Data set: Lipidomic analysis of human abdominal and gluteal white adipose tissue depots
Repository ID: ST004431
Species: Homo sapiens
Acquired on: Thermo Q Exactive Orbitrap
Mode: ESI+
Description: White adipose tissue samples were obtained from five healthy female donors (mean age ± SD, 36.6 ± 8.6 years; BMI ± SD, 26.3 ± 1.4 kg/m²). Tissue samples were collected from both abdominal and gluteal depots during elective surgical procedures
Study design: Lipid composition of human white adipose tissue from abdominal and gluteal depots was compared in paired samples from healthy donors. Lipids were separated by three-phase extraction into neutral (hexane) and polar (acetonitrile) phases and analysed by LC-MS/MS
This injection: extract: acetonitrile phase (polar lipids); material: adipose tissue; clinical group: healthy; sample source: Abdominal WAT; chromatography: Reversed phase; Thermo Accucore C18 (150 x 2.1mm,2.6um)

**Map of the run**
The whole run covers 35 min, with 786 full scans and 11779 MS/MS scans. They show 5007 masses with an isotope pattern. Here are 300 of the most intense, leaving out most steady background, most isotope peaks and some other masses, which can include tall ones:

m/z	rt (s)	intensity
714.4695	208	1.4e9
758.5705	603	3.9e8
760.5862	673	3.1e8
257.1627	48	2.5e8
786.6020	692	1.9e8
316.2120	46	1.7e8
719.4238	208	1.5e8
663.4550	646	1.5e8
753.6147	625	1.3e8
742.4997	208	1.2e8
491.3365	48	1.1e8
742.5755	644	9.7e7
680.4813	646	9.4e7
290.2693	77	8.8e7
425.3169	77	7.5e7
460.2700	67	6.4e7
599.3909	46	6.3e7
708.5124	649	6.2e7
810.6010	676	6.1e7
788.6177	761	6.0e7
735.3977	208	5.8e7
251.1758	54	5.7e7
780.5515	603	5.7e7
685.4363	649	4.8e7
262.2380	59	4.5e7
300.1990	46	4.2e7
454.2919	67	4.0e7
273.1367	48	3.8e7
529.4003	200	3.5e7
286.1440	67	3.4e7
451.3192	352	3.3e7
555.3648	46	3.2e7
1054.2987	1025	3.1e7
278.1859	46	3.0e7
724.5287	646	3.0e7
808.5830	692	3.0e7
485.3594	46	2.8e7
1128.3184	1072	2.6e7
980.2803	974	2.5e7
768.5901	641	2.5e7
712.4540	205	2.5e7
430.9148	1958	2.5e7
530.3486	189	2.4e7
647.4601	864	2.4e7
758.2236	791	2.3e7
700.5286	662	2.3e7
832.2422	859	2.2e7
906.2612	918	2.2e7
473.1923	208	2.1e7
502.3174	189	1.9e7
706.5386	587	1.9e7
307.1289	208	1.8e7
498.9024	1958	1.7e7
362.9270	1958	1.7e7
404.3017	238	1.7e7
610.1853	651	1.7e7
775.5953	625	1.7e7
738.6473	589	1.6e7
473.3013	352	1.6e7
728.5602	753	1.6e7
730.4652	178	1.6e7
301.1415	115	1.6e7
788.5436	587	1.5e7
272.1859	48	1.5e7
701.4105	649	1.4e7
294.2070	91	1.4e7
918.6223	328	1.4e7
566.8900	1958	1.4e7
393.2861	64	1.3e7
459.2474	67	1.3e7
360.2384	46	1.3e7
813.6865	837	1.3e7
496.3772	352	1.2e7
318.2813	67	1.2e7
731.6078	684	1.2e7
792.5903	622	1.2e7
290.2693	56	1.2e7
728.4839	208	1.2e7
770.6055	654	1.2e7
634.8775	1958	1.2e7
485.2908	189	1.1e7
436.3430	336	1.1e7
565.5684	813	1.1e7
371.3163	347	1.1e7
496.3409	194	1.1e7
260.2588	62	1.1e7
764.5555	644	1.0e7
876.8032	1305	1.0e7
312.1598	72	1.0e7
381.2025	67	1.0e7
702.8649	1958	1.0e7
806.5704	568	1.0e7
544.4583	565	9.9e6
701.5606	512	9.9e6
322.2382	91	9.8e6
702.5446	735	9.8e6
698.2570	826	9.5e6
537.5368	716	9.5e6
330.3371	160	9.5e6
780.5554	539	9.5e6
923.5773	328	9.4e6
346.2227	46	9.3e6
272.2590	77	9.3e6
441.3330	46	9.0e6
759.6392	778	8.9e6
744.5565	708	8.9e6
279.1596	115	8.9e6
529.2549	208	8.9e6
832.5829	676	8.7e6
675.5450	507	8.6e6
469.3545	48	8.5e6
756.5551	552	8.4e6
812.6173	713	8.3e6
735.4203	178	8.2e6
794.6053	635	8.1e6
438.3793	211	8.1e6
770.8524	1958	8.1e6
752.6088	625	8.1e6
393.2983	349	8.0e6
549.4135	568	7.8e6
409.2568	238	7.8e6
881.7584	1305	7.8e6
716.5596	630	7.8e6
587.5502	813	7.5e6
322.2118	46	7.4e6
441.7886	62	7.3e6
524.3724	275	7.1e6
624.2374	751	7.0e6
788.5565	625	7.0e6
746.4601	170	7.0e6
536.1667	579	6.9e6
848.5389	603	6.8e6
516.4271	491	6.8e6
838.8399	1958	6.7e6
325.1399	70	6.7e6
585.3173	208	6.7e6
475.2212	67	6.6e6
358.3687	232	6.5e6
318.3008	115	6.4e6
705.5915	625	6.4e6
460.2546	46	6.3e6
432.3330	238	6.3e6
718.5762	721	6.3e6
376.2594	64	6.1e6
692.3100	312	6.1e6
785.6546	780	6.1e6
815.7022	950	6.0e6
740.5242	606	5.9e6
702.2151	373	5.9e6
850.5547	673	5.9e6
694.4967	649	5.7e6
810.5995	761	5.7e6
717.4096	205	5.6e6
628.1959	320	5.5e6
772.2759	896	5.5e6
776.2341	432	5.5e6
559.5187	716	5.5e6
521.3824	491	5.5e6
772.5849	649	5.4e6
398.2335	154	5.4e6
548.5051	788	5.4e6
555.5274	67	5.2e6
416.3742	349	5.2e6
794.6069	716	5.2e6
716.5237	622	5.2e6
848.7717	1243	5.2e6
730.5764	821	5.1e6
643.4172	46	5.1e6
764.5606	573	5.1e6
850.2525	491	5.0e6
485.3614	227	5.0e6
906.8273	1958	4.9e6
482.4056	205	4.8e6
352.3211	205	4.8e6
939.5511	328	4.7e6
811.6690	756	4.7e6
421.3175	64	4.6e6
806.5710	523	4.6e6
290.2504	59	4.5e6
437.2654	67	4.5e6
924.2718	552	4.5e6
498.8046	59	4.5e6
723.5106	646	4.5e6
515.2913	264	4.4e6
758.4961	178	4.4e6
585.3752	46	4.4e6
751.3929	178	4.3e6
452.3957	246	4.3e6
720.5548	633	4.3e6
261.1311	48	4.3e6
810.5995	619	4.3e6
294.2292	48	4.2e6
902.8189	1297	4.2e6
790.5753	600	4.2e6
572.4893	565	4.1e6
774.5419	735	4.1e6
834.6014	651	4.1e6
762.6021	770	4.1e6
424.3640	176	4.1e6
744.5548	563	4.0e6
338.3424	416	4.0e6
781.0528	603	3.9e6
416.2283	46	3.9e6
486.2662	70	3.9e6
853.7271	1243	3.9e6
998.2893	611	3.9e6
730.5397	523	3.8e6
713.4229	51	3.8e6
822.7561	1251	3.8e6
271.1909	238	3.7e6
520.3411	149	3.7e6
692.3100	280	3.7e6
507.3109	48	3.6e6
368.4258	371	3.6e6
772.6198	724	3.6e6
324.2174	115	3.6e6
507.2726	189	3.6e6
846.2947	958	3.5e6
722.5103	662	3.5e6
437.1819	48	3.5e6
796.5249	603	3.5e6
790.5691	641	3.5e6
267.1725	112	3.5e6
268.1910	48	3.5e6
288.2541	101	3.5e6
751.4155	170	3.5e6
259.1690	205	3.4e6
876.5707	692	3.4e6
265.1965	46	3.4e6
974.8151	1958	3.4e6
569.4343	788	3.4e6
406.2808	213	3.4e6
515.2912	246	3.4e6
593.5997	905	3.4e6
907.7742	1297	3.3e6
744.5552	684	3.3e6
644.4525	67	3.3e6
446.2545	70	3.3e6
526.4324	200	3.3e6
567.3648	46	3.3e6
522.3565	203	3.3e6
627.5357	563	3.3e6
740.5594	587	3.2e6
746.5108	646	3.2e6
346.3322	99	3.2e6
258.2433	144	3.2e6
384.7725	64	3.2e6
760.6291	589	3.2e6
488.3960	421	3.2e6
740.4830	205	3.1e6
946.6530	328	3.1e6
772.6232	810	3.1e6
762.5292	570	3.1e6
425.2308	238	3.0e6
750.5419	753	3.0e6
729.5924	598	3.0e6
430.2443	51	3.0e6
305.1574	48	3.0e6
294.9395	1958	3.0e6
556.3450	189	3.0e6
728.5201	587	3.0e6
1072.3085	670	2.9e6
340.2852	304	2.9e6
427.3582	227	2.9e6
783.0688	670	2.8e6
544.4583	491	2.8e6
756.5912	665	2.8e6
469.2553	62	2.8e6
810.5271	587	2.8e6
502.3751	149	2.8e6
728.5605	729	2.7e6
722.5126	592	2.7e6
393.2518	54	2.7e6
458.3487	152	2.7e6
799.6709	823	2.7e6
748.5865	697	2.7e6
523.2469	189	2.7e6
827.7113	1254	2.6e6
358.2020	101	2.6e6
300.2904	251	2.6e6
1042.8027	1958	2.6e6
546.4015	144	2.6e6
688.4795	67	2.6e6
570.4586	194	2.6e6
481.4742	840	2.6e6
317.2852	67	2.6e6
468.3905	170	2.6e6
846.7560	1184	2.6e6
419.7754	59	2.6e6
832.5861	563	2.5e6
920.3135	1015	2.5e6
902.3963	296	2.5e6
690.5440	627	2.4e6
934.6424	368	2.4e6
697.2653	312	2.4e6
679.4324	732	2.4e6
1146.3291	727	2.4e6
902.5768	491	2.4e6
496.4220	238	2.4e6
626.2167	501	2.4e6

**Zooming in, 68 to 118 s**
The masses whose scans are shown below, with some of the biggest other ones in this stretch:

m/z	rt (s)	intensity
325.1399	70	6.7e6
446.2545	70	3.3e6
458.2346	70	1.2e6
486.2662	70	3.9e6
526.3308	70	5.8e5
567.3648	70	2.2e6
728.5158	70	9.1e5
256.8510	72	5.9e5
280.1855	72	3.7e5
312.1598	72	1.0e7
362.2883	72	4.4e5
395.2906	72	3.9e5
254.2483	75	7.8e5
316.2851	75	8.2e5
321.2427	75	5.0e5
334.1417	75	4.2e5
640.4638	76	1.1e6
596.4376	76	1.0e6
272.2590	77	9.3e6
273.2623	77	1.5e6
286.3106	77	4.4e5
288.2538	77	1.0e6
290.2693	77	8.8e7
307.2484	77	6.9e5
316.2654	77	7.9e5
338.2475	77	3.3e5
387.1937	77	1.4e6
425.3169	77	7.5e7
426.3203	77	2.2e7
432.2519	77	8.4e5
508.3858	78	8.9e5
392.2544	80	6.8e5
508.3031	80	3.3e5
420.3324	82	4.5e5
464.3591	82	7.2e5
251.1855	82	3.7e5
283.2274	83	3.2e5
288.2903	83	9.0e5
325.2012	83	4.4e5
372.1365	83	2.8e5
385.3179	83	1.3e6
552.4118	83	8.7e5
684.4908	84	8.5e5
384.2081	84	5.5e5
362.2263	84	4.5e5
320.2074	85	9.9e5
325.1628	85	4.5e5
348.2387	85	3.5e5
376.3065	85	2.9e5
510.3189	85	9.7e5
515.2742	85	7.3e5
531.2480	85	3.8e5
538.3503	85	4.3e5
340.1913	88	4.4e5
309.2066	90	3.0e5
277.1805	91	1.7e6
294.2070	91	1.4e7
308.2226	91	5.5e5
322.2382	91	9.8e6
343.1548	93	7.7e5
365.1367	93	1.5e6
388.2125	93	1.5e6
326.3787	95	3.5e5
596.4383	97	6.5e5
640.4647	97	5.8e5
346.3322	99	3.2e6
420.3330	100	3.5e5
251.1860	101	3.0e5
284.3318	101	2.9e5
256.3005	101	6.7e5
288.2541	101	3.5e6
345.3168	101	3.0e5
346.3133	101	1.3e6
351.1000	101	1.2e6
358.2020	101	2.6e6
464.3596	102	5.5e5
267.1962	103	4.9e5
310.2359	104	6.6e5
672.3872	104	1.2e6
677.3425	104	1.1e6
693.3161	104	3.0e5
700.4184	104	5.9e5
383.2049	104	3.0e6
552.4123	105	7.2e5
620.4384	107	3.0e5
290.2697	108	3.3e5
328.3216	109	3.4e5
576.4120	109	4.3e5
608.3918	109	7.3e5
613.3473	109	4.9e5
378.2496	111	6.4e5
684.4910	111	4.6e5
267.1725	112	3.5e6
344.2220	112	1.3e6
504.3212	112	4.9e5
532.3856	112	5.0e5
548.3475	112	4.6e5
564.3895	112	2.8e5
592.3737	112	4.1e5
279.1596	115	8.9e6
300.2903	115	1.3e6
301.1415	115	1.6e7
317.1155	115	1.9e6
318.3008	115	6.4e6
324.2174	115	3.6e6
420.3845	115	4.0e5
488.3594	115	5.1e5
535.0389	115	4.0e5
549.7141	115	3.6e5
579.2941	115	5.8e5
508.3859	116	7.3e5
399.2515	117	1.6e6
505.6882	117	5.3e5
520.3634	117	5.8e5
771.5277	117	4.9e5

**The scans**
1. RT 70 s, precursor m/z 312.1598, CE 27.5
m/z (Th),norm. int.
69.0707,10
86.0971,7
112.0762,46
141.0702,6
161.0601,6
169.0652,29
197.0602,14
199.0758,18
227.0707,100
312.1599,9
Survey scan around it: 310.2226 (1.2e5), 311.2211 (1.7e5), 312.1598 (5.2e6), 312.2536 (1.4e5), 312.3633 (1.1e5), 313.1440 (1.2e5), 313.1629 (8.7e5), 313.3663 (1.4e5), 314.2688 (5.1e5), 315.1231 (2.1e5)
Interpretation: [M+H]+ of C19H21NO3, probably Piperettine, O=C(C=CC=CC=Cc1ccc2c(c1)OCO2)N1CCCCC1. (p = 0.72). Likely class: Benzodioxoles.
Peaks: m/z 69.0707 C5H9+ | m/z 86.0971 C5H12N+ from *N1CCCCC1 | m/z 112.0762 C6H10NO+ from *C(=O)N1CCCCC1 | m/z 141.0702 C11H9+ | m/z 161.0601 C10H9O2+ | m/z 169.0652 C12H9O+ | m/z 197.0602 C13H9O2+ | m/z 199.0758 C13H11O2+ from *C=CC=CC=Cc1ccc2c(c1)OCO2 | m/z 227.0707 C14H11O3+ from *C(=O)C=CC=CC=Cc1ccc2c(c1)OCO2 | m/z 312.1599 C19H22NO3+ (precursor)
Possible structures for C19H21NO3 [M+H]+ (probability): Piperettine, O=C(C=CC=CC=Cc1ccc2c(c1)OCO2)N1CCCCC1, p=0.72 | none of these, p=0.28

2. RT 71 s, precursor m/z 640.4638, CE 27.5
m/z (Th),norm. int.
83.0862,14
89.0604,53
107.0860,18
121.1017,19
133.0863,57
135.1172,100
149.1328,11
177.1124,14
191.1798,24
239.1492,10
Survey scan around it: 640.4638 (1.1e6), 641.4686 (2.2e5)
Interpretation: Tentative composition C32H66NO11+. This spectrum alone may not be enough to confirm it. (p = 0.79).
Peaks: m/z 83.0862 C6H11+ | m/z 89.0604 C4H9O2+ | m/z 107.0860 C8H11+ | m/z 121.1017 C9H13+ | m/z 133.0863 C6H13O3+ | m/z 135.1172 C10H15+ | m/z 149.1328 C11H17+ | m/z 177.1124 C8H17O4+ | m/z 191.1798 C14H23+ | m/z 239.1492 C10H23O6+

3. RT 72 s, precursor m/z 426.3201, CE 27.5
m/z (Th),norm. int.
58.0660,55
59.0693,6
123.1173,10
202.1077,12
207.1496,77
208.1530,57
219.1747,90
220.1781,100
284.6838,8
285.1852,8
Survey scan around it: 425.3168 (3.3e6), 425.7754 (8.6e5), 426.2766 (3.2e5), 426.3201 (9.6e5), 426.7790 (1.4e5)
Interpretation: Ion formula C27H41N2O2+; adduct and structure open. What was isolated is the M+1 isotope of that ion. (p = 0.97)

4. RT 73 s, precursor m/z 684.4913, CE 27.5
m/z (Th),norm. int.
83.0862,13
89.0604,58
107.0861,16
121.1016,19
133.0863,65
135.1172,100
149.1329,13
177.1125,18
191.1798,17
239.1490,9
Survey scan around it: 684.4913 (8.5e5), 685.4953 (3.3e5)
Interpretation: Likely formula C34H66O12 ([M+NH4]+, ion C34H70NO12+). (p = 0.70).
Peaks: m/z 83.0862 C6H11+ | m/z 89.0604 C4H9O2+ | m/z 107.0861 C8H11+ | m/z 121.1016 C9H13+ | m/z 133.0863 C6H13O3+ | m/z 135.1172 C10H15+ | m/z 149.1329 C11H17+ | m/z 177.1125 C8H17O4+ | m/z 191.1798 C14H23+ | m/z 239.1490 C10H23O6+
Possible structures for C34H66O12 [M+NH4]+ (probability): CC(C)CC(C)(C#CC(C)(CC(C)C)OCCOCCOCCOCCOCCO)OCCOCCOCCOCCOCCO, p=0.35 | none of these, p=0.65

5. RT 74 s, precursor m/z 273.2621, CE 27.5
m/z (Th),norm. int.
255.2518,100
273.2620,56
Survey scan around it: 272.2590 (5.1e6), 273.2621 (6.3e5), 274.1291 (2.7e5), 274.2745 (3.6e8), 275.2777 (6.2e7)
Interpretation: Ion formula C16H34NO2+; adduct and structure open. What was isolated is the M+1 isotope of that ion.

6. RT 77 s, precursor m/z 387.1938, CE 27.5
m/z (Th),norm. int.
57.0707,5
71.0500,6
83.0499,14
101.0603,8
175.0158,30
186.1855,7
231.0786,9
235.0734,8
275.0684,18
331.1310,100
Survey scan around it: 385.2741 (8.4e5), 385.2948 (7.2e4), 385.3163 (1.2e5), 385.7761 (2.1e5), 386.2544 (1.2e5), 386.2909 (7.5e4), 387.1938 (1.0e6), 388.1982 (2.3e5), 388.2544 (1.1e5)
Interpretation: Tentative composition C21H27N2O5+.

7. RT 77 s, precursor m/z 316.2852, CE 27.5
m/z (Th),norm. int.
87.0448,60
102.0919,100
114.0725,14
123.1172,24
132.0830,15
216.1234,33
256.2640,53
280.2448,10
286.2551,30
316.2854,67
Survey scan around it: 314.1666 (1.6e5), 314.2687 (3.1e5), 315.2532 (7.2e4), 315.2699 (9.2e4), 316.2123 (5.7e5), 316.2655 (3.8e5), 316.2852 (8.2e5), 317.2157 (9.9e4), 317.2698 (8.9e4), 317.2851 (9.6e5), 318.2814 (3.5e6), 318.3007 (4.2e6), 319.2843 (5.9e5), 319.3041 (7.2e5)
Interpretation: Likely formula C18H37NO3 ([M+H]+, ion C18H38NO3+). (p = 0.71) The spectrum may be mixed.
Peaks: m/z 87.0448 C4H7O2+ | m/z 102.0919 C5H12NO+ | m/z 123.1172 C9H15+ | m/z 256.2640 C16H34NO+ loss of C2H4O2 | m/z 316.2854 C18H38NO3+ (precursor)

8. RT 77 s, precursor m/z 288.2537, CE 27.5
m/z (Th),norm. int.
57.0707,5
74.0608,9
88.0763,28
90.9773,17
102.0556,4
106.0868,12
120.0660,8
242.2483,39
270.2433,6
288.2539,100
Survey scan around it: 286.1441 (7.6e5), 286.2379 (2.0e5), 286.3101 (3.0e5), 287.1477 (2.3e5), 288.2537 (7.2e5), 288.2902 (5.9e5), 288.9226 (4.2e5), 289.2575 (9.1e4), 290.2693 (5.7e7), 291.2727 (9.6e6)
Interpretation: [M+H]+ of C16H33NO3; a weak lead is CCCCCCCCCCCCCNC(CO)C(=O)O or something close to it. (p = 0.61). Likely class: Carboxylic acids and derivatives.
Peaks: m/z 57.0707 C4H9+ | m/z 74.0608 C3H8NO+ | m/z 88.0763 C4H10NO+ | m/z 102.0556 C4H8NO2+ | m/z 106.0868 C4H12NO2+ | m/z 120.0660 C4H10NO3+ | m/z 242.2483 C15H32NO+ loss of CH2O2 | m/z 270.2433 C16H32NO2+ loss of H2O | m/z 288.2539 C16H34NO3+ (precursor)

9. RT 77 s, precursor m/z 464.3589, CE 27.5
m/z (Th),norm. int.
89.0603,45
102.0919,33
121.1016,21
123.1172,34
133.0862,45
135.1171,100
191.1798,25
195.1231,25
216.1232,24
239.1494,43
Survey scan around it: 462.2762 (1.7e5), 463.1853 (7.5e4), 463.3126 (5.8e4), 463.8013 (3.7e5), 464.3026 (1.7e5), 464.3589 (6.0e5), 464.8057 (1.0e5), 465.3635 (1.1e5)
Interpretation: Tentative composition C24H50NO7+. This spectrum alone may not be enough to confirm it. (p = 0.81).
Peaks: m/z 121.1016 C9H13+ | m/z 123.1172 C9H15+ | m/z 135.1171 C10H15+ | m/z 191.1798 C14H23+ | m/z 195.1231 C8H19O5+ | m/z 216.1232 C10H18NO4+ | m/z 239.1494 C10H23O6+

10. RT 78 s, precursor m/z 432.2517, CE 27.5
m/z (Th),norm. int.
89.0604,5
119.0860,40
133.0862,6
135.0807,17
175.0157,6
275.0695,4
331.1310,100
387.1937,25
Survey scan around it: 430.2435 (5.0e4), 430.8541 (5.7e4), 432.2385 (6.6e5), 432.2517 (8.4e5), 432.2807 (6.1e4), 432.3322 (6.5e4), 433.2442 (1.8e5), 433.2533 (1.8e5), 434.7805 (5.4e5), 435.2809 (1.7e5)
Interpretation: Precursor loses C2H7N to 387.1937. Tentative formulas, best first: C21H39NO6P+, score 0.70. The first would be C21H38NO6P as [M+H]+. Under C21H39NO6P+: assigned ions: 387.1937 C19H32O6P+, 331.1310 C15H24O6P+, 275.0695 C11H16O6P+, 175.0157 C6H8O4P+, 135.0807 C9H11O+, 119.0860 C9H11+. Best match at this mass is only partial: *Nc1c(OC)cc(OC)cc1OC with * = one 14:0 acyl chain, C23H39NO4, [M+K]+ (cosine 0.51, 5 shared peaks).

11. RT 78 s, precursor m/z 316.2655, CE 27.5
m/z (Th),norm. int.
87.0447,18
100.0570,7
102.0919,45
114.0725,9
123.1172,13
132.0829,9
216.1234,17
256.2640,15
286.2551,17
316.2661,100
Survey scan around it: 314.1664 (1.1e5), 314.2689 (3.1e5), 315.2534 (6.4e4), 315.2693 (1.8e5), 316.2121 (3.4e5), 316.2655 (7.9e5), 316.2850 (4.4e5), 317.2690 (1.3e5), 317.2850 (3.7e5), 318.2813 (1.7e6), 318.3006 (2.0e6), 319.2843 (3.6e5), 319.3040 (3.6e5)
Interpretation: Precursor loses CH2O to 286.2551. Fragments with one fitting formula: 123.1172 C9H15+, 102.0919 C5H12NO+, 87.0447 C4H7O2+. The spectrum may be mixed.

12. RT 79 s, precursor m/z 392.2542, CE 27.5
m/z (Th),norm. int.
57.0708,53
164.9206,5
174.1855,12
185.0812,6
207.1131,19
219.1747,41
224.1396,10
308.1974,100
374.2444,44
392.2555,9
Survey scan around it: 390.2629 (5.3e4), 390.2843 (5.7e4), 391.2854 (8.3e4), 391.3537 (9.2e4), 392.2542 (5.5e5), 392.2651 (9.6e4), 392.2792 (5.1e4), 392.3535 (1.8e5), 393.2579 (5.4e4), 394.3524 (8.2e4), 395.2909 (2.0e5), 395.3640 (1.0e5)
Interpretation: Likely formula C21H33N3O4 ([M+H]+, ion C21H34N3O4+). (p = 0.73).
Peaks: m/z 57.0708 C4H9+ | m/z 174.1855 C10H24NO+ | m/z 185.0812 C9H13O4+ | m/z 207.1131 C11H15N2O2+ | m/z 219.1747 C15H23O+ | m/z 224.1396 C11H18N3O2+ | m/z 308.1974 C16H26N3O3+ loss of C5H8O | m/z 374.2444 C21H32N3O3+ loss of H2O | m/z 392.2555 C21H34N3O4+ (precursor)
Possible structures for C21H33N3O4 [M+H]+ (probability): CC(C)(C)C(=O)Nc1cc(NC(=O)C(C)(C)C)c(O)c(NC(=O)C(C)(C)C)c1 (in silico), p=0.19 | none of these, p=0.81

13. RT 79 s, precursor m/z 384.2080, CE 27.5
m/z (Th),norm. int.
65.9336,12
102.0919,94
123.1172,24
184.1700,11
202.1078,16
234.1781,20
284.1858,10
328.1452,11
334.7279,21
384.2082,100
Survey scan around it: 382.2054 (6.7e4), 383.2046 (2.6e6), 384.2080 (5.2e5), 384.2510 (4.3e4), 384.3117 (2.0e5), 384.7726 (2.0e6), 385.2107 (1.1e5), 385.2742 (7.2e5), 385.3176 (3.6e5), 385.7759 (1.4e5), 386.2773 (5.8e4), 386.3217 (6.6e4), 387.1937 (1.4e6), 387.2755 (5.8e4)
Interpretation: Ion formula C18H32NaO7+; adduct and structure open. What was isolated is the M+1 isotope of that ion.

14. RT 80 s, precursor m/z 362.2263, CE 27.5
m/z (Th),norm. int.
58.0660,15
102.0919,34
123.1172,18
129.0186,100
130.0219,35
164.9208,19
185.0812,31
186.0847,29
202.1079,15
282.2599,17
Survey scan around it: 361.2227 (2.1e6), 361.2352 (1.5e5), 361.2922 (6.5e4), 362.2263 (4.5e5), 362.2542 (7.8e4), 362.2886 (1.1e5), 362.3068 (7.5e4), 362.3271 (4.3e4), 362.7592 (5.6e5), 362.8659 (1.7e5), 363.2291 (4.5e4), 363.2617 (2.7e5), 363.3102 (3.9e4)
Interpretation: Ion formula C18H33O7+; adduct and structure open. What was isolated is the M+1 isotope of that ion.

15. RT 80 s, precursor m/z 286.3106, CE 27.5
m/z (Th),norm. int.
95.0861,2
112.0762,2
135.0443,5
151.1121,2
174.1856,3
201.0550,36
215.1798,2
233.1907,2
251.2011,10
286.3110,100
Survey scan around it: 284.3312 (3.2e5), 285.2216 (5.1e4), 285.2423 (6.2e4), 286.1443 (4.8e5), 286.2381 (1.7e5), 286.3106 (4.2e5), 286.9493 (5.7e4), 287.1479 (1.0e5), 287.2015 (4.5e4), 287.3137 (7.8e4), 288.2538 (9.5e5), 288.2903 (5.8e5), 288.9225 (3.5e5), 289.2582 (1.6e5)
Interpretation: Tentative composition C18H40NO+. This spectrum alone may not be enough to confirm it. The spectrum may be mixed.

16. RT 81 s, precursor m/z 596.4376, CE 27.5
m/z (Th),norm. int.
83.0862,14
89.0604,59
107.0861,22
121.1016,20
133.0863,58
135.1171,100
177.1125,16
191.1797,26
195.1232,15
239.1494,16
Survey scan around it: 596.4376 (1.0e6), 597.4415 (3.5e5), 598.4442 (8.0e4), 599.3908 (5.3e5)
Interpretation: Tentative composition C30H62NO10+. (p = 0.52).
Peaks: m/z 83.0862 C6H11+ | m/z 89.0604 C4H9O2+ | m/z 107.0861 C8H11+ | m/z 121.1016 C9H13+ | m/z 133.0863 C6H13O3+ | m/z 135.1171 C10H15+ | m/z 177.1125 C8H17O4+ | m/z 191.1797 C14H23+ | m/z 195.1232 C8H19O5+ | m/z 239.1494 C10H23O6+

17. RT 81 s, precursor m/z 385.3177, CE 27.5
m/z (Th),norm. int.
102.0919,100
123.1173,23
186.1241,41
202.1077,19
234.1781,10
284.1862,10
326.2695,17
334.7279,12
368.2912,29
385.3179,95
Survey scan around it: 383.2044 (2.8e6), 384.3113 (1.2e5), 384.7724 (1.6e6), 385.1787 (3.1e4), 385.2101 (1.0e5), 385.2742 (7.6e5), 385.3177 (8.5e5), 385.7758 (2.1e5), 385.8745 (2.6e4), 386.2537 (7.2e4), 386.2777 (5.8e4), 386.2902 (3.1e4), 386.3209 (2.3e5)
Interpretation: [M+H]+ of C20H40N4O3; a weak lead is Ethyl lauroyl arginate, CCCCCCCCCCCC(=O)NC(CCCN=C(N)N)C(=O)OCC or something close to it. (p = 0.61) The spectrum may be mixed.
Peaks: m/z 102.0919 C5H12NO+ | m/z 123.1173 C9H15+ | m/z 186.1241 C8H16N3O2+ | m/z 326.2695 C19H36NO3+ loss of CH5N3 | m/z 368.2912 C20H38N3O3+ loss of NH3 | m/z 385.3179 C20H41N4O3+ (precursor)

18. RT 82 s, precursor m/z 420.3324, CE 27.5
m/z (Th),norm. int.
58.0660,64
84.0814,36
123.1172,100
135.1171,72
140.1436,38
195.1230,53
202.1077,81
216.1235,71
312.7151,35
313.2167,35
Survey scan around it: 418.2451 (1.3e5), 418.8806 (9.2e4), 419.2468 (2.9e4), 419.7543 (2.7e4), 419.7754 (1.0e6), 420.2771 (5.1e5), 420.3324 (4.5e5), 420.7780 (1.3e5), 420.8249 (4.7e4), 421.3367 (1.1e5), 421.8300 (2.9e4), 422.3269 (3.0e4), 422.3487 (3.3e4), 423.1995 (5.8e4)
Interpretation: Tentative formulas, best first: C22H46NO6+, score 0.78. Under C22H46NO6+: assigned ions: 216.1235 C10H18NO4+, 202.1077 C9H16NO4+, 195.1230 C8H19O5+, 135.1171 C10H15+, 123.1172 C9H15+. The spectrum may be mixed.

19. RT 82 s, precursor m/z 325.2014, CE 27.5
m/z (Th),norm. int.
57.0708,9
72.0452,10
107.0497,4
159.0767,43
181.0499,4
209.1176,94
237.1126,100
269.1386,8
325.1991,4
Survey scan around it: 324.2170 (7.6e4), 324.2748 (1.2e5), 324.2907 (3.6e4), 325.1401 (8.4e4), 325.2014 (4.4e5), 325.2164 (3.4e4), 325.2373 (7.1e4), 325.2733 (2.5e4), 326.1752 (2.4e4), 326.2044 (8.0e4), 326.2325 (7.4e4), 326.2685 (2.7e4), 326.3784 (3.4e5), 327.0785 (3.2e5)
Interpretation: Likely formula C18H28O5 ([M+H]+, ion C18H29O5+). (p = 0.79).
Peaks: m/z 57.0708 C4H9+ | m/z 107.0497 C7H7O+ | m/z 181.0499 C9H9O4+ | m/z 209.1176 C12H17O3+ | m/z 237.1126 C13H17O4+ loss of C5H12O | m/z 269.1386 C14H21O5+ loss of C4H8 | m/z 325.1991 C18H29O5+ (precursor)

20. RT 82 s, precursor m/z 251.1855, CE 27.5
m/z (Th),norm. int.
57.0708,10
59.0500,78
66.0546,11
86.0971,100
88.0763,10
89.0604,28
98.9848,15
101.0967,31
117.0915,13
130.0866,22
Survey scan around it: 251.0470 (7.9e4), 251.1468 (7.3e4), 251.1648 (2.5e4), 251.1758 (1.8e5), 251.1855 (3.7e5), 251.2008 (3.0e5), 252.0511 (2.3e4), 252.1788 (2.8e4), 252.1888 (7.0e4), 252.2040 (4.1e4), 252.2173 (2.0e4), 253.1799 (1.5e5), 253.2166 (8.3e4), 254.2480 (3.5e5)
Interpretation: Fragments with one fitting formula: 117.0915 C6H13O2+, 101.0967 C6H13O+, 89.0604 C4H9O2+, 88.0763 C4H10NO+, 86.0971 C5H12N+. Commonly read as 89.0604 (polyethylene glycol unit), 86.0971 (leucine or isoleucine immonium), though other structures fit. The spectrum may be mixed.

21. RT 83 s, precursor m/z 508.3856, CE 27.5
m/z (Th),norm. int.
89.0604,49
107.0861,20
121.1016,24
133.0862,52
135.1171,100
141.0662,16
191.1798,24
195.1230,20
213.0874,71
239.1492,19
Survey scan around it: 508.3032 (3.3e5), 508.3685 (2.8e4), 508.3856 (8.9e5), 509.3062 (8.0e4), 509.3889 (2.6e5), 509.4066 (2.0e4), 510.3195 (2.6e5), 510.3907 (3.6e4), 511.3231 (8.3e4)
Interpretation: Likely formula C26H50O8 ([M+NH4]+, ion C26H54NO8+). (p = 0.76).
Peaks: m/z 89.0604 C4H9O2+ | m/z 107.0861 C8H11+ | m/z 121.1016 C9H13+ | m/z 133.0862 C6H13O3+ | m/z 135.1171 C10H15+ | m/z 191.1798 C14H23+ | m/z 195.1230 C8H19O5+ | m/z 239.1492 C10H23O6+

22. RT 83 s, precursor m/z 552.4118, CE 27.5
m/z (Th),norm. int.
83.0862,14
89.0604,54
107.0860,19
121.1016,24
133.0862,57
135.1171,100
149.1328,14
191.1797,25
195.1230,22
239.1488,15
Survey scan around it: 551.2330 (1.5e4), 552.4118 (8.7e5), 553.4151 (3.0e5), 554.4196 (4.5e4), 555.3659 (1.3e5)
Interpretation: Tentative composition C28H58NO9+. (p = 0.64).
Peaks: m/z 83.0862 C6H11+ | m/z 89.0604 C4H9O2+ | m/z 107.0860 C8H11+ | m/z 121.1016 C9H13+ | m/z 133.0862 C6H13O3+ | m/z 135.1171 C10H15+ | m/z 149.1328 C11H17+ | m/z 191.1797 C14H23+ | m/z 195.1230 C8H19O5+ | m/z 239.1488 C10H23O6+

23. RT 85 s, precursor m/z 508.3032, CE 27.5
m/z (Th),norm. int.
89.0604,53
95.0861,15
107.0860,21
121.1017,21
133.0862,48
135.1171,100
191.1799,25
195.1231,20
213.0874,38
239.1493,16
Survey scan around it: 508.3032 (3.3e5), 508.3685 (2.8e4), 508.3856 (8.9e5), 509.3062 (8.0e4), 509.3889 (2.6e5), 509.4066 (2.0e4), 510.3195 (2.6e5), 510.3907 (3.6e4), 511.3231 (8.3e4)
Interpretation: Fragments with one fitting formula: 135.1171 C10H15+, 133.0862 C6H13O3+, 121.1017 C9H13+, 107.0860 C8H11+, 95.0861 C7H11+, 89.0604 C4H9O2+. Commonly read as 133.0862 (polyethylene glycol unit), 89.0604 (polyethylene glycol unit), though other structures fit. Tentative formulas, best first: C26H42N3O7+, score 0.45. The spectrum may be mixed.

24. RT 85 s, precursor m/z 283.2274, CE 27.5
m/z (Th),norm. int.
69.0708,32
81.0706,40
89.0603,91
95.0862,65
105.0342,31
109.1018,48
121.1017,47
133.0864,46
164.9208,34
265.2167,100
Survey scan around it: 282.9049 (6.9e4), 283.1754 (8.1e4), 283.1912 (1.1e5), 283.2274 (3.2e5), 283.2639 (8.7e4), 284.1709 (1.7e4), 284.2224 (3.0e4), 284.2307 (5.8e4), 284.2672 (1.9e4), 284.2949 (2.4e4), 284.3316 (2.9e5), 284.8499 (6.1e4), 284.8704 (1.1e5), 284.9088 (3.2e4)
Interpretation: Likely formula C17H30O3 ([M+H]+, ion C17H31O3+). (p = 0.82) The spectrum may be mixed.
Peaks: m/z 69.0708 C5H9+ | m/z 81.0706 C6H9+ | m/z 95.0862 C7H11+ | m/z 105.0342 C7H5O+ | m/z 109.1018 C8H13+ | m/z 121.1017 C9H13+ | m/z 265.2167 C17H29O2+ loss of H2O
Possible structures for C17H30O3 [M+H]+ (probability): 16-ethyl-oxacyclohexadecane-2,13-dione, CCC1CCC(=O)CCCCCCCCCCC(=O)O1, p=0.06 | none of these, p=0.94

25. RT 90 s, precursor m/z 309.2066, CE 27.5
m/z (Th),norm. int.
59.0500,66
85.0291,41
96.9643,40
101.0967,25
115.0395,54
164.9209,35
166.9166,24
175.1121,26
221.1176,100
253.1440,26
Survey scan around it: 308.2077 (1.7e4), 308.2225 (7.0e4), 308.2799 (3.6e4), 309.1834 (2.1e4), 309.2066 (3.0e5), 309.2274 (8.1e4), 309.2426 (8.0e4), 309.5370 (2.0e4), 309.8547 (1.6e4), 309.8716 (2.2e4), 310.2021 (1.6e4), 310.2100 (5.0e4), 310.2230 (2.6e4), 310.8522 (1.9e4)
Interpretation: Likely formula C18H28O4 ([M+H]+, ion C18H29O4+). (p = 0.82).
Peaks: m/z 59.0500 C3H7O+ | m/z 85.0291 C4H5O2+ | m/z 101.0967 C6H13O+ | m/z 115.0395 C5H7O3+ | m/z 175.1121 C12H15O+ | m/z 221.1176 C13H17O3+ loss of C5H12O | m/z 253.1440 C14H21O4+ loss of C4H8

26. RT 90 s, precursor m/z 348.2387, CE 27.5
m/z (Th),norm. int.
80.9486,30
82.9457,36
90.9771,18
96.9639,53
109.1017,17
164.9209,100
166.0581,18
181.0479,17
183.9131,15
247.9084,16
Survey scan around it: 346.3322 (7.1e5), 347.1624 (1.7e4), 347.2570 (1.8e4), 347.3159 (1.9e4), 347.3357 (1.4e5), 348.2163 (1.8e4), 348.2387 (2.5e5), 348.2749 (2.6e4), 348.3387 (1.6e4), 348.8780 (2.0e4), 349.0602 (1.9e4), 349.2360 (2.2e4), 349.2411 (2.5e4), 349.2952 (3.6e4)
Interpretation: Tentative composition C17H34NO6+. This spectrum alone may not be enough to confirm it. Much of the strong signal is not assigned to this ion.

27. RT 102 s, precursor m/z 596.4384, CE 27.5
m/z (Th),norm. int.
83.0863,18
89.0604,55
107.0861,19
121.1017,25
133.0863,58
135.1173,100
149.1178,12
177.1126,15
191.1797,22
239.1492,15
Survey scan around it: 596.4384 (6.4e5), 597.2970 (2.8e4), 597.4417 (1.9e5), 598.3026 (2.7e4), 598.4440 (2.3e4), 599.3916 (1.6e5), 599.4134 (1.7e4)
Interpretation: Tentative composition C30H62NO10+. (p = 0.52).
Peaks: m/z 83.0863 C6H11+ | m/z 89.0604 C4H9O2+ | m/z 107.0861 C8H11+ | m/z 121.1017 C9H13+ | m/z 133.0863 C6H13O3+ | m/z 135.1173 C10H15+ | m/z 149.1178 C7H17O3+ | m/z 177.1126 C8H17O4+ | m/z 191.1797 C14H23+ | m/z 239.1492 C10H23O6+

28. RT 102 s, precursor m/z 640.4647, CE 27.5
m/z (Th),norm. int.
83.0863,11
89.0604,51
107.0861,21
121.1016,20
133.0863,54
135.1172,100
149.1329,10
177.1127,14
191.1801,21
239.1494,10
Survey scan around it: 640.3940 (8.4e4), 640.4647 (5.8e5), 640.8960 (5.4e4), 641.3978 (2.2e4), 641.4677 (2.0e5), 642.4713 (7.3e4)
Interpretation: Tentative composition C32H66NO11+. This spectrum alone may not be enough to confirm it. (p = 0.79).
Peaks: m/z 83.0863 C6H11+ | m/z 89.0604 C4H9O2+ | m/z 107.0861 C8H11+ | m/z 121.1016 C9H13+ | m/z 133.0863 C6H13O3+ | m/z 135.1172 C10H15+ | m/z 149.1329 C11H17+ | m/z 177.1127 C8H17O4+ | m/z 191.1801 C14H23+ | m/z 239.1494 C10H23O6+

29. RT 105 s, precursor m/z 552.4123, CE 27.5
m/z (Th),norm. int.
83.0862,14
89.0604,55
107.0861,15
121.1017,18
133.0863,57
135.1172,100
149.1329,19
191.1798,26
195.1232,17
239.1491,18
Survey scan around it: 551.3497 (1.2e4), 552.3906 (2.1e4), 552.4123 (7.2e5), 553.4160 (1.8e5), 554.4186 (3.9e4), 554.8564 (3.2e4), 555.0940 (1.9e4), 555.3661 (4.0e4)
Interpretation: Tentative composition C28H58NO9+. (p = 0.64).
Peaks: m/z 83.0862 C6H11+ | m/z 89.0604 C4H9O2+ | m/z 107.0861 C8H11+ | m/z 121.1017 C9H13+ | m/z 133.0863 C6H13O3+ | m/z 135.1172 C10H15+ | m/z 149.1329 C11H17+ | m/z 191.1798 C14H23+ | m/z 195.1232 C8H19O5+ | m/z 239.1491 C10H23O6+

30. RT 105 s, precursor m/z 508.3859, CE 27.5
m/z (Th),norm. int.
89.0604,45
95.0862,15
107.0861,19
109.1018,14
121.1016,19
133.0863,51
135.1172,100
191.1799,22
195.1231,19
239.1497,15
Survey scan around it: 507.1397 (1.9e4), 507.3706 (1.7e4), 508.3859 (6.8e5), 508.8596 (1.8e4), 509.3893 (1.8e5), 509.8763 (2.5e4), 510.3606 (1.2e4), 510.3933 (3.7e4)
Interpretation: Likely formula C26H50O8 ([M+NH4]+, ion C26H54NO8+). (p = 0.78).
Peaks: m/z 89.0604 C4H9O2+ | m/z 95.0862 C7H11+ | m/z 107.0861 C8H11+ | m/z 109.1018 C8H13+ | m/z 121.1016 C9H13+ | m/z 133.0863 C6H13O3+ | m/z 135.1172 C10H15+ | m/z 191.1799 C14H23+ | m/z 195.1231 C8H19O5+ | m/z 239.1497 C10H23O6+

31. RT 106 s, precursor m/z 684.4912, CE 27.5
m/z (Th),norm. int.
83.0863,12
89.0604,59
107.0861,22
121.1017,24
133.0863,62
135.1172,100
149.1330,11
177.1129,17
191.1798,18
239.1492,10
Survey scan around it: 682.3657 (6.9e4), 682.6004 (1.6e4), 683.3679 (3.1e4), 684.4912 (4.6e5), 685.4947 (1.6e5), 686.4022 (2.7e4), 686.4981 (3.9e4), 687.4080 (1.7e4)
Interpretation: Tentative composition C34H70NO12+. (p = 0.70).
Peaks: m/z 83.0863 C6H11+ | m/z 89.0604 C4H9O2+ | m/z 107.0861 C8H11+ | m/z 121.1017 C9H13+ | m/z 133.0863 C6H13O3+ | m/z 135.1172 C10H15+ | m/z 149.1330 C11H17+ | m/z 177.1129 C8H17O4+ | m/z 191.1798 C14H23+ | m/z 239.1492 C10H23O6+
Possible structures for C34H66O12 [M+NH4]+ (probability): CC(C)CC(C)(C#CC(C)(CC(C)C)OCCOCCOCCOCCOCCO)OCCOCCOCCOCCOCCO, p=0.35 | none of these, p=0.65

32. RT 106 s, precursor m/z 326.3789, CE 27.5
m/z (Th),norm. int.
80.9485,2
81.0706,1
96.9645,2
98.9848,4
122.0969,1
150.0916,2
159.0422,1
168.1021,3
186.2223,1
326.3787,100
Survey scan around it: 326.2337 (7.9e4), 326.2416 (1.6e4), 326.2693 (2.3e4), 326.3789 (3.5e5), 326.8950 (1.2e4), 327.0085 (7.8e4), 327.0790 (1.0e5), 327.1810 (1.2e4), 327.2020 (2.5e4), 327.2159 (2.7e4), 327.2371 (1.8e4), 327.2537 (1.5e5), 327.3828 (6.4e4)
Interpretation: Tentative composition C22H48N+. A better scan would help confirm this.

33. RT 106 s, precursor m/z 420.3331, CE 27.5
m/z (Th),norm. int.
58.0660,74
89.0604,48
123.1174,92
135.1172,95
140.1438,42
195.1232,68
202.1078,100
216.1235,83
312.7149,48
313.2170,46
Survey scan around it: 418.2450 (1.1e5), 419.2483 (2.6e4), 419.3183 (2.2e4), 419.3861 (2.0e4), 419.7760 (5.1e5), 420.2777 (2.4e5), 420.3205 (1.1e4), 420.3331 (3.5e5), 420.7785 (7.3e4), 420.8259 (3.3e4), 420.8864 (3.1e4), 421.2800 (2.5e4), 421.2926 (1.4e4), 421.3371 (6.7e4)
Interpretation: Ion formula C22H46NO6+; adduct and structure open. A better scan would help confirm this. (p = 0.95) The spectrum may be mixed.
Peaks: m/z 123.1174 C9H15+ | m/z 135.1172 C10H15+ | m/z 195.1232 C8H19O5+ | m/z 202.1078 C9H16NO4+ | m/z 216.1235 C10H18NO4+

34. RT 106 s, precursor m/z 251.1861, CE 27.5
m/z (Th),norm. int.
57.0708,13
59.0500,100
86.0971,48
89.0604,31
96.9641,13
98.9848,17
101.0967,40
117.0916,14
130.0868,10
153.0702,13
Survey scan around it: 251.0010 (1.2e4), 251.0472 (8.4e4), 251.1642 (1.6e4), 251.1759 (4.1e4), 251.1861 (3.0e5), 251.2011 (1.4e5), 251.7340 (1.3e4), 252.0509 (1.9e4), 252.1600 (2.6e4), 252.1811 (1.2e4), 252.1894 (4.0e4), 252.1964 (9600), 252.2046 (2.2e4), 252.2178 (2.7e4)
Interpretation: Fragments with one fitting formula: 117.0916 C6H13O2+, 101.0967 C6H13O+, 89.0604 C4H9O2+, 86.0971 C5H12N+. Commonly read as 89.0604 (polyethylene glycol unit), 86.0971 (leucine or isoleucine immonium), though other structures fit.

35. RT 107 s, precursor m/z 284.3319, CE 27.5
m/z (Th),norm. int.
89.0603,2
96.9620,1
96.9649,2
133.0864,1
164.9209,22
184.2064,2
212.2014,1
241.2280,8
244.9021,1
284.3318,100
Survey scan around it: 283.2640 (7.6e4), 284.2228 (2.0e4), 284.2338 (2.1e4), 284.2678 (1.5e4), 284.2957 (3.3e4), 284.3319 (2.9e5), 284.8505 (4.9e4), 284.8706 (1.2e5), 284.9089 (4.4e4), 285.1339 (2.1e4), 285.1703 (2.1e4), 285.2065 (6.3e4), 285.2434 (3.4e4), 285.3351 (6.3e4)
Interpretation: Ion formula C19H42N+; adduct and structure open. A better scan would help confirm this.

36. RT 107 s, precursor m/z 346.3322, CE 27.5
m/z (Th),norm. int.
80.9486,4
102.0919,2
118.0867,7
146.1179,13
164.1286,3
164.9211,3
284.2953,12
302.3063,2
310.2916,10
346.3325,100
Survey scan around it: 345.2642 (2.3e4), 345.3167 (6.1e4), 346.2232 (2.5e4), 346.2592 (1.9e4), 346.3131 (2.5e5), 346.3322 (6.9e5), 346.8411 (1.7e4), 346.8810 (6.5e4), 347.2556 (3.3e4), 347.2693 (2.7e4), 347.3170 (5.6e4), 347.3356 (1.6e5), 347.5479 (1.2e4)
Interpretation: Likely formula C20H43NO3 ([M+H]+, ion C20H44NO3+). (p = 0.85). Likely class: Organonitrogen compounds.
Peaks: m/z 102.0919 C5H12NO+ | m/z 118.0867 C5H12NO2+ | m/z 146.1179 C7H16NO2+ | m/z 164.1286 C7H18NO3+ | m/z 284.2953 C18H38NO+ loss of C2H6O2 | m/z 302.3063 C18H40NO2+ loss of C2H4O | m/z 346.3325 C20H44NO3+ (precursor)
Possible structures for C20H43NO3 [M+H]+ (probability): CCCCCCCCCCCCCOCCCN(CCO)CCO (in silico), p=0.12 | CC(C)CCCCCCCCCCOCCCN(CCO)CCO, p=0.09 | none of these, p=0.79

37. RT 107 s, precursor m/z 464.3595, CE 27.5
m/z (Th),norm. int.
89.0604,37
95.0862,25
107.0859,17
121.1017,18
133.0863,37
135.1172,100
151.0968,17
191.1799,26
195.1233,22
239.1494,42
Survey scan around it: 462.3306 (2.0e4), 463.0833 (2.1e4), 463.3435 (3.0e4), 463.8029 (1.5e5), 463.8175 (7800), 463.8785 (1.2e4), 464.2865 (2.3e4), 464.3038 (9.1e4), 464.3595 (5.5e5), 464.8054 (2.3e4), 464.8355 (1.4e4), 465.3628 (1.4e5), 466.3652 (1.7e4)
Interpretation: Tentative composition C24H50NO7+. This spectrum alone may not be enough to confirm it. (p = 0.81).
Peaks: m/z 95.0862 C7H11+ | m/z 107.0859 C8H11+ | m/z 121.1017 C9H13+ | m/z 135.1172 C10H15+ | m/z 151.0968 C6H15O4+ | m/z 191.1799 C14H23+ | m/z 195.1233 C8H19O5+ | m/z 239.1494 C10H23O6+
Possible structures for C24H46O7 [M+NH4]+ (probability): Tetraethylene glycol di(2-ethylhexanoate), CCCCC(CC)C(=O)OCCOCCOCCOCCOC(=O)C(CC)CCCC, p=0.48 | 2-[2-[2-(2-octanoyloxyethoxy)ethoxy]ethoxy]ethyl octanoate, CCCCCCCC(=O)OCCOCCOCCOCCOC(=O)CCCCCCC, p=0.03 | none of these, p=0.49

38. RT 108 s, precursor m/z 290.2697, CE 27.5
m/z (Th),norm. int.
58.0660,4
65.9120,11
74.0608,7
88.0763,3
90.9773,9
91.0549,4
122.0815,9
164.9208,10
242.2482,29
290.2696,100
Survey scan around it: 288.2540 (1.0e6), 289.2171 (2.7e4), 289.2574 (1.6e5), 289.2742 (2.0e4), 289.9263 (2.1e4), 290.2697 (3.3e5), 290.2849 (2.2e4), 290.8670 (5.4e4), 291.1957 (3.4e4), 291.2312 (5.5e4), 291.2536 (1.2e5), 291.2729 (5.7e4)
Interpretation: Tentative composition C16H36NO3+. (p = 0.88).
Peaks: m/z 58.0660 C3H8N+ | m/z 74.0608 C3H8NO+ | m/z 88.0763 C4H10NO+ | m/z 91.0549 C7H7+ | m/z 122.0815 C4H12NO3+ | m/z 242.2482 C15H32NO+ loss of CH4O2 | m/z 290.2696 C16H36NO3+ (precursor)
Possible structures (probability): 16-hydroxypalmitic acid, O=C(O)CCCCCCCCCCCCCCCO as [M+NH4]+, p=0.10 | dodecyl-hydroxy-bis(2-hydroxyethyl)azanium, CCCCCCCCCCCC[N+](O)(CCO)CCO as [M]+, p=0.05 | N,N-bis(2-hydroxyethyl)dodecan-1-amine oxide, CCCCCCCCCCCC[N+]([O-])(CCO)CCO as [M+H]+, p=0.05 | none of these, p=0.80

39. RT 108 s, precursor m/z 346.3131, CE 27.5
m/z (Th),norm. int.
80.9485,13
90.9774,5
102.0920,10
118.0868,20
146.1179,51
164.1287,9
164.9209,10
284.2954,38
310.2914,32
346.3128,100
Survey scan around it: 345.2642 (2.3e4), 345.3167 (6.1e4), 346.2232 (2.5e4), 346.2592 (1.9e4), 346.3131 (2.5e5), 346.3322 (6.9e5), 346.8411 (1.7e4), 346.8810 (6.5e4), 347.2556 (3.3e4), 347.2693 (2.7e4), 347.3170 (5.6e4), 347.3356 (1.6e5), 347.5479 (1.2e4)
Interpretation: Precursor loses 2 H2O to 310.2914. Fragments with one fitting formula: 146.1179 C7H16NO2+, 118.0868 C5H12NO2+, 102.0920 C5H12NO+. The spectrum may be mixed.

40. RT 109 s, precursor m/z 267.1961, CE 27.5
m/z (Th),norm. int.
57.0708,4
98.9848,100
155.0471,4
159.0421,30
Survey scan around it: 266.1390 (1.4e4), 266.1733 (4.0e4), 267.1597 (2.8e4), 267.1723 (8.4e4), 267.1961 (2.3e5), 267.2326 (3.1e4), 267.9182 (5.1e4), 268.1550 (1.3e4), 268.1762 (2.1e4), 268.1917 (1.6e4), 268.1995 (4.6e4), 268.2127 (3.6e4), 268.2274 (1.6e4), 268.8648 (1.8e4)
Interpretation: Ion formula C16H27O3+; adduct and structure open. A better scan would help confirm this. Much of the strong signal is not assigned to this ion.

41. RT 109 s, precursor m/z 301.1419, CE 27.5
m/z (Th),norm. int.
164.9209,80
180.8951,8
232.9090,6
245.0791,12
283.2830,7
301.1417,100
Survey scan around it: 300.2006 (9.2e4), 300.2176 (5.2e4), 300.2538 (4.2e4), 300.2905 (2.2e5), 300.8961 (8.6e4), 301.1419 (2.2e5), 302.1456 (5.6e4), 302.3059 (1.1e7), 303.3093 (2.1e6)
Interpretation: Ion formula C16H22NaO4+; adduct and structure open. This ion alone may not settle the call. The spectrum may be mixed.

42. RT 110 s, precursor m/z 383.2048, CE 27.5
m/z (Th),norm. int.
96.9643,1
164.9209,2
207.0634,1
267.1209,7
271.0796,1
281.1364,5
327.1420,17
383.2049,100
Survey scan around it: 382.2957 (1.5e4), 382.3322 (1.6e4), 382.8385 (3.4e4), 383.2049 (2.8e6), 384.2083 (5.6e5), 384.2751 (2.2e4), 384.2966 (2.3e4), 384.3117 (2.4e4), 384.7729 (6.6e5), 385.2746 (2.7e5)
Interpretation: [M+Na]+ of C18H32O7, probably Tributyl citrate, CCCCOC(=O)CC(O)(CC(=O)OCCCC)C(=O)OCCCC. (p = 0.88). Likely class: Carboxylic acids and derivatives.
Peaks: m/z 207.0634 C9H12NaO4+ | m/z 267.1209 C12H20NaO5+ | m/z 271.0796 C10H16NaO7+ | m/z 281.1364 C13H22NaO5+ | m/z 327.1420 C14H24NaO7+ loss of C4H8 | m/z 383.2049 C18H32NaO7+ (precursor)
Possible structures for C18H32O7 [M+Na]+ (probability): Tributyl citrate, CCCCOC(=O)CC(O)(CC(=O)OCCCC)C(=O)OCCCC, p=0.88 | tris(2-methylpropyl) 2-hydroxypropane-1,2,3-tricarboxylate, CC(C)COC(=O)CC(O)(CC(=O)OCC(C)C)C(=O)OCC(C)C, p=0.06 | none of these, p=0.06

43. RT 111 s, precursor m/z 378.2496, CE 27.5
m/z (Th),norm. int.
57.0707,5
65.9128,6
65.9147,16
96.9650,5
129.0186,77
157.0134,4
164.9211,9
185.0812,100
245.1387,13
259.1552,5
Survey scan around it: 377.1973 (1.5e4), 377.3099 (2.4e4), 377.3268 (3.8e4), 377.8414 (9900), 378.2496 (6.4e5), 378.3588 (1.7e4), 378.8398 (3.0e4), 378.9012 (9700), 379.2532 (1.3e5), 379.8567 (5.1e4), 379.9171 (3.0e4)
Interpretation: [M+NH4]+ of C18H32O7, probably Tributyl citrate, CCCCOC(=O)CC(O)(CC(=O)OCCCC)C(=O)OCCCC. (p = 0.71). Likely class: Carboxylic acids and derivatives.
Peaks: m/z 57.0707 C4H9+ from *CCCC | m/z 129.0186 C5H5O4+ | m/z 157.0134 C6H5O5+ | m/z 185.0812 C9H13O4+ | m/z 245.1387 C12H21O5+ from *C(O)(CC(=O)OCCCC)C(=O)OCCCC | m/z 259.1552 C13H23O5+
Possible structures for C18H32O7 [M+NH4]+ (probability): Tributyl citrate, CCCCOC(=O)CC(O)(CC(=O)OCCCC)C(=O)OCCCC, p=0.71 | tris(2-methylpropyl) 2-hydroxypropane-1,2,3-tricarboxylate, CC(C)COC(=O)CC(O)(CC(=O)OCC(C)C)C(=O)OCC(C)C, p=0.05 | dibutyl 2-(1-butylperoxyethenyl)-2-hydroxybutanedioate, C=C(OOCCCC)C(O)(CC(=O)OCCCC)C(=O)OCCCC, p=0.03 | none of these, p=0.21

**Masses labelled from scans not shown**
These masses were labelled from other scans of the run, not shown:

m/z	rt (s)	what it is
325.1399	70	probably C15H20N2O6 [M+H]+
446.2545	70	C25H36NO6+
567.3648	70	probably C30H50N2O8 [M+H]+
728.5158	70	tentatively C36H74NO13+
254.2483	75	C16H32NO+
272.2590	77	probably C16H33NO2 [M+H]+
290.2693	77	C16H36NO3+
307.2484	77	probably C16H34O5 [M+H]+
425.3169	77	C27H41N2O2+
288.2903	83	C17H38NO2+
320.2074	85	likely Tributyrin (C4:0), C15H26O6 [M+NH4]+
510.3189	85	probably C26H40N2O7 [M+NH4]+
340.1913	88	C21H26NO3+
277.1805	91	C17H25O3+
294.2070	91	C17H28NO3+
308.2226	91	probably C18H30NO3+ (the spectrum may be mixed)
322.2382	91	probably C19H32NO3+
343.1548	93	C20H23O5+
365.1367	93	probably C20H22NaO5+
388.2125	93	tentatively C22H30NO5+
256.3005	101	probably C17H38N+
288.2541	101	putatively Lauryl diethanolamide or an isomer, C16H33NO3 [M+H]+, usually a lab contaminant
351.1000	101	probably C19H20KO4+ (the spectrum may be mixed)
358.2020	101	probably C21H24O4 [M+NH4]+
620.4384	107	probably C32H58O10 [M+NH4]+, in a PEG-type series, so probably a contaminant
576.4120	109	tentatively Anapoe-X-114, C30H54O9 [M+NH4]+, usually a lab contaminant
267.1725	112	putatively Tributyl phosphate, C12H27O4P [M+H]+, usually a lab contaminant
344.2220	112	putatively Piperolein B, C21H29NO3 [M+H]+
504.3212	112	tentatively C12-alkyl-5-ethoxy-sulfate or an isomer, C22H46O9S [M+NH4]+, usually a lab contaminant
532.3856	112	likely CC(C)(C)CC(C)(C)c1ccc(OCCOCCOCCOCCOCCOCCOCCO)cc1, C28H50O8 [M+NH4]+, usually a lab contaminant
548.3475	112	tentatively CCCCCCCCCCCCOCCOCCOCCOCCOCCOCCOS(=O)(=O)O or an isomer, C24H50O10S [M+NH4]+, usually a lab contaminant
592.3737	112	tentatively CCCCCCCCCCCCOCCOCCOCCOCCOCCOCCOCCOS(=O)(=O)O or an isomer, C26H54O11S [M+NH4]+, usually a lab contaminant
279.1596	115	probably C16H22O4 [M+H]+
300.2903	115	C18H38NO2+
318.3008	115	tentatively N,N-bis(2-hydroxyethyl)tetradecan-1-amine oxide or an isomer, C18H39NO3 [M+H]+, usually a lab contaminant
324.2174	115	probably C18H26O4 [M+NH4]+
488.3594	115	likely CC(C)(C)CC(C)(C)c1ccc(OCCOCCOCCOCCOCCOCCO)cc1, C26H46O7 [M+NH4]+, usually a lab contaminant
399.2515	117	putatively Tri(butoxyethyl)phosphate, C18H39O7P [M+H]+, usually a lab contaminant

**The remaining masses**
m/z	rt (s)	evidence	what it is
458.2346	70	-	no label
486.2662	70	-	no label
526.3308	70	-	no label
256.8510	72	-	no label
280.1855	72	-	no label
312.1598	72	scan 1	likely Piperettine, C19H21NO3 [M+H]+
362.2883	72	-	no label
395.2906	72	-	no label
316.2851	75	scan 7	probably C18H37NO3 [M+H]+ (the spectrum may be mixed)
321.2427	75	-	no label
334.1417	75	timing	probably [M+Na]+ of the molecule that gives 312.1598 (likely Piperettine)
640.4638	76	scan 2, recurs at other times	tentatively C32H66NO11+ (perhaps background, or a peak's tail)
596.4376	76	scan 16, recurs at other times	tentatively C30H62NO10+ (perhaps background, or a peak's tail)
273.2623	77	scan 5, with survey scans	probably an isotope peak of 272.2590
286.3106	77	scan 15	tentatively C18H40NO+ (the spectrum may be mixed)
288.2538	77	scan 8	tentatively CCCCCCCCCCCCCNC(CO)C(=O)O or an isomer, C16H33NO3 [M+H]+
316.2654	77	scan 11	no label
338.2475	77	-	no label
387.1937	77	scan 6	tentatively C21H27N2O5+
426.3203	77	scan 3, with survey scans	probably an isotope peak of 425.3169
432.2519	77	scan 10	no label
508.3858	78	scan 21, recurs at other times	probably C26H50O8 [M+NH4]+ (perhaps background, or a peak's tail)
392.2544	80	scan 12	probably C21H33N3O4 [M+H]+
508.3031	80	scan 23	no label
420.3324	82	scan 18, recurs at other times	no label (perhaps background, or a peak's tail)
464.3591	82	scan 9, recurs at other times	tentatively C24H50NO7+ (perhaps background, or a peak's tail)
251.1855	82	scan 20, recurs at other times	no label (perhaps background, or a peak's tail)
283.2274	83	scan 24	probably C17H30O3 [M+H]+ (the spectrum may be mixed)
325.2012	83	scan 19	probably C18H28O5 [M+H]+
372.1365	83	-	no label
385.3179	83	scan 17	tentatively Ethyl lauroyl arginate or an isomer, C20H40N4O3 [M+H]+ (the spectrum may be mixed)
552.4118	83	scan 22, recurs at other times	tentatively C28H58NO9+ (perhaps background, or a peak's tail)
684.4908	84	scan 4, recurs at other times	probably C34H66O12 [M+NH4]+ (perhaps background, or a peak's tail)
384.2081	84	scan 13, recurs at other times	perhaps an isotope peak of C18H32NaO7+ (perhaps background, or a peak's tail)
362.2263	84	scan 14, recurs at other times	perhaps an isotope peak of C18H33O7+ (perhaps background, or a peak's tail)
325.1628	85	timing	probably [M+Na]+ of the molecule that gives 320.2074 (likely Tributyrin (C4:0))
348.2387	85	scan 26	tentatively C17H34NO6+ (the spectrum may be mixed)
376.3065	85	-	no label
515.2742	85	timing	probably [M+Na]+ of the molecule that gives 510.3189 (C26H40N2O7)
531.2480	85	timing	probably [M+K]+ of the molecule that gives 510.3189 (C26H40N2O7)
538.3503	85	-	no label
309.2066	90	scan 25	probably C18H28O4 [M+H]+
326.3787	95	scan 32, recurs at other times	tentatively C22H48N+ (perhaps background, or a peak's tail)
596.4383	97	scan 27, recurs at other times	tentatively C30H62NO10+ (perhaps background, or a peak's tail)
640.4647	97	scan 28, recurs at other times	tentatively C32H66NO11+ (perhaps background, or a peak's tail)
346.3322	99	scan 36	probably C20H43NO3 [M+H]+
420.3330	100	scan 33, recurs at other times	probably C22H46NO6+ (the spectrum may be mixed) (perhaps background, or a peak's tail)
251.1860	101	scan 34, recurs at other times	no label (perhaps background, or a peak's tail)
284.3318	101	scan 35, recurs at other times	probably C19H42N+ (perhaps background, or a peak's tail)
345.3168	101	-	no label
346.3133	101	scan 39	no label
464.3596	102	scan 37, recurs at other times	tentatively C24H50NO7+ (perhaps background, or a peak's tail)
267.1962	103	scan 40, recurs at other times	probably C16H27O3+ (the spectrum may be mixed) (perhaps background, or a peak's tail)
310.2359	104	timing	probably [M+Na]+ of the molecule that gives 288.2541 (putatively Lauryl diethanolamide or an isomer), usually a lab contaminant
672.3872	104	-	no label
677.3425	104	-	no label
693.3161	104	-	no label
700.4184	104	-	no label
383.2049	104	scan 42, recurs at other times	likely Tributyl citrate, C18H32O7 [M+Na]+, usually a lab contaminant (perhaps background, or a peak's tail)
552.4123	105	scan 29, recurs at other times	tentatively C28H58NO9+ (perhaps background, or a peak's tail)
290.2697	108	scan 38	tentatively C16H36NO3+
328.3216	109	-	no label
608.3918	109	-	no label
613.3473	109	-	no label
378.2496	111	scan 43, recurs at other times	likely Tributyl citrate, C18H32O7 [M+NH4]+, usually a lab contaminant (perhaps background, or a peak's tail)
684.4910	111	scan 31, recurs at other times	tentatively C34H70NO12+ (perhaps background, or a peak's tail)
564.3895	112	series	probably an ethoxylated polymer, in a series 44.026 Da apart in neutral mass
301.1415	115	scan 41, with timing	probably [M+Na]+ of the molecule that gives 279.1596 (C16H22O4)
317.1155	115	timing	probably [M+K]+ of the molecule that gives 279.1596 (C16H22O4)
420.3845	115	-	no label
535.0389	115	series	probably an ethoxylated polymer, in a series 44.026 Da apart in neutral mass
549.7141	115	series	probably an ethoxylated polymer, in a series 44.026 Da apart in neutral mass
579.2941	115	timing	probably [2M+Na]+ of the molecule that gives 279.1596 (C16H22O4)
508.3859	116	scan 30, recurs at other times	probably C26H50O8 [M+NH4]+ (perhaps background, or a peak's tail)
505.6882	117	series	probably an ethoxylated polymer, in a series 44.026 Da apart in neutral mass
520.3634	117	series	probably an ethoxylated polymer, in a series 44.026 Da apart in neutral mass
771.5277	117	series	probably an ethoxylated polymer, in a series 44.026 Da apart in neutral mass

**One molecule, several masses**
- At 72 s, 2 masses probably come from one molecule, likely Piperettine (C19H21NO3): 312.1598 [M+H]+ and 334.1417 [M+Na]+.
- At 85 s, 2 masses probably come from one molecule, likely Tributyrin (C4:0) (C15H26O6): 320.2074 [M+NH4]+ and 325.1628 [M+Na]+.
- At 85 s, 3 masses probably come from one molecule, C26H40N2O7: 510.3189 [M+NH4]+, 515.2742 [M+Na]+ and 531.2480 [M+K]+.
- At 101 s, 2 masses probably come from one molecule, putatively Lauryl diethanolamide or an isomer (C16H33NO3), usually a lab contaminant: 288.2541 [M+H]+ and 310.2359 [M+Na]+.
- At 115 s, 4 masses probably come from one molecule, C16H22O4: 279.1596 [M+H]+, 301.1415 [M+Na]+, 317.1155 [M+K]+ and 579.2941 [2M+Na]+.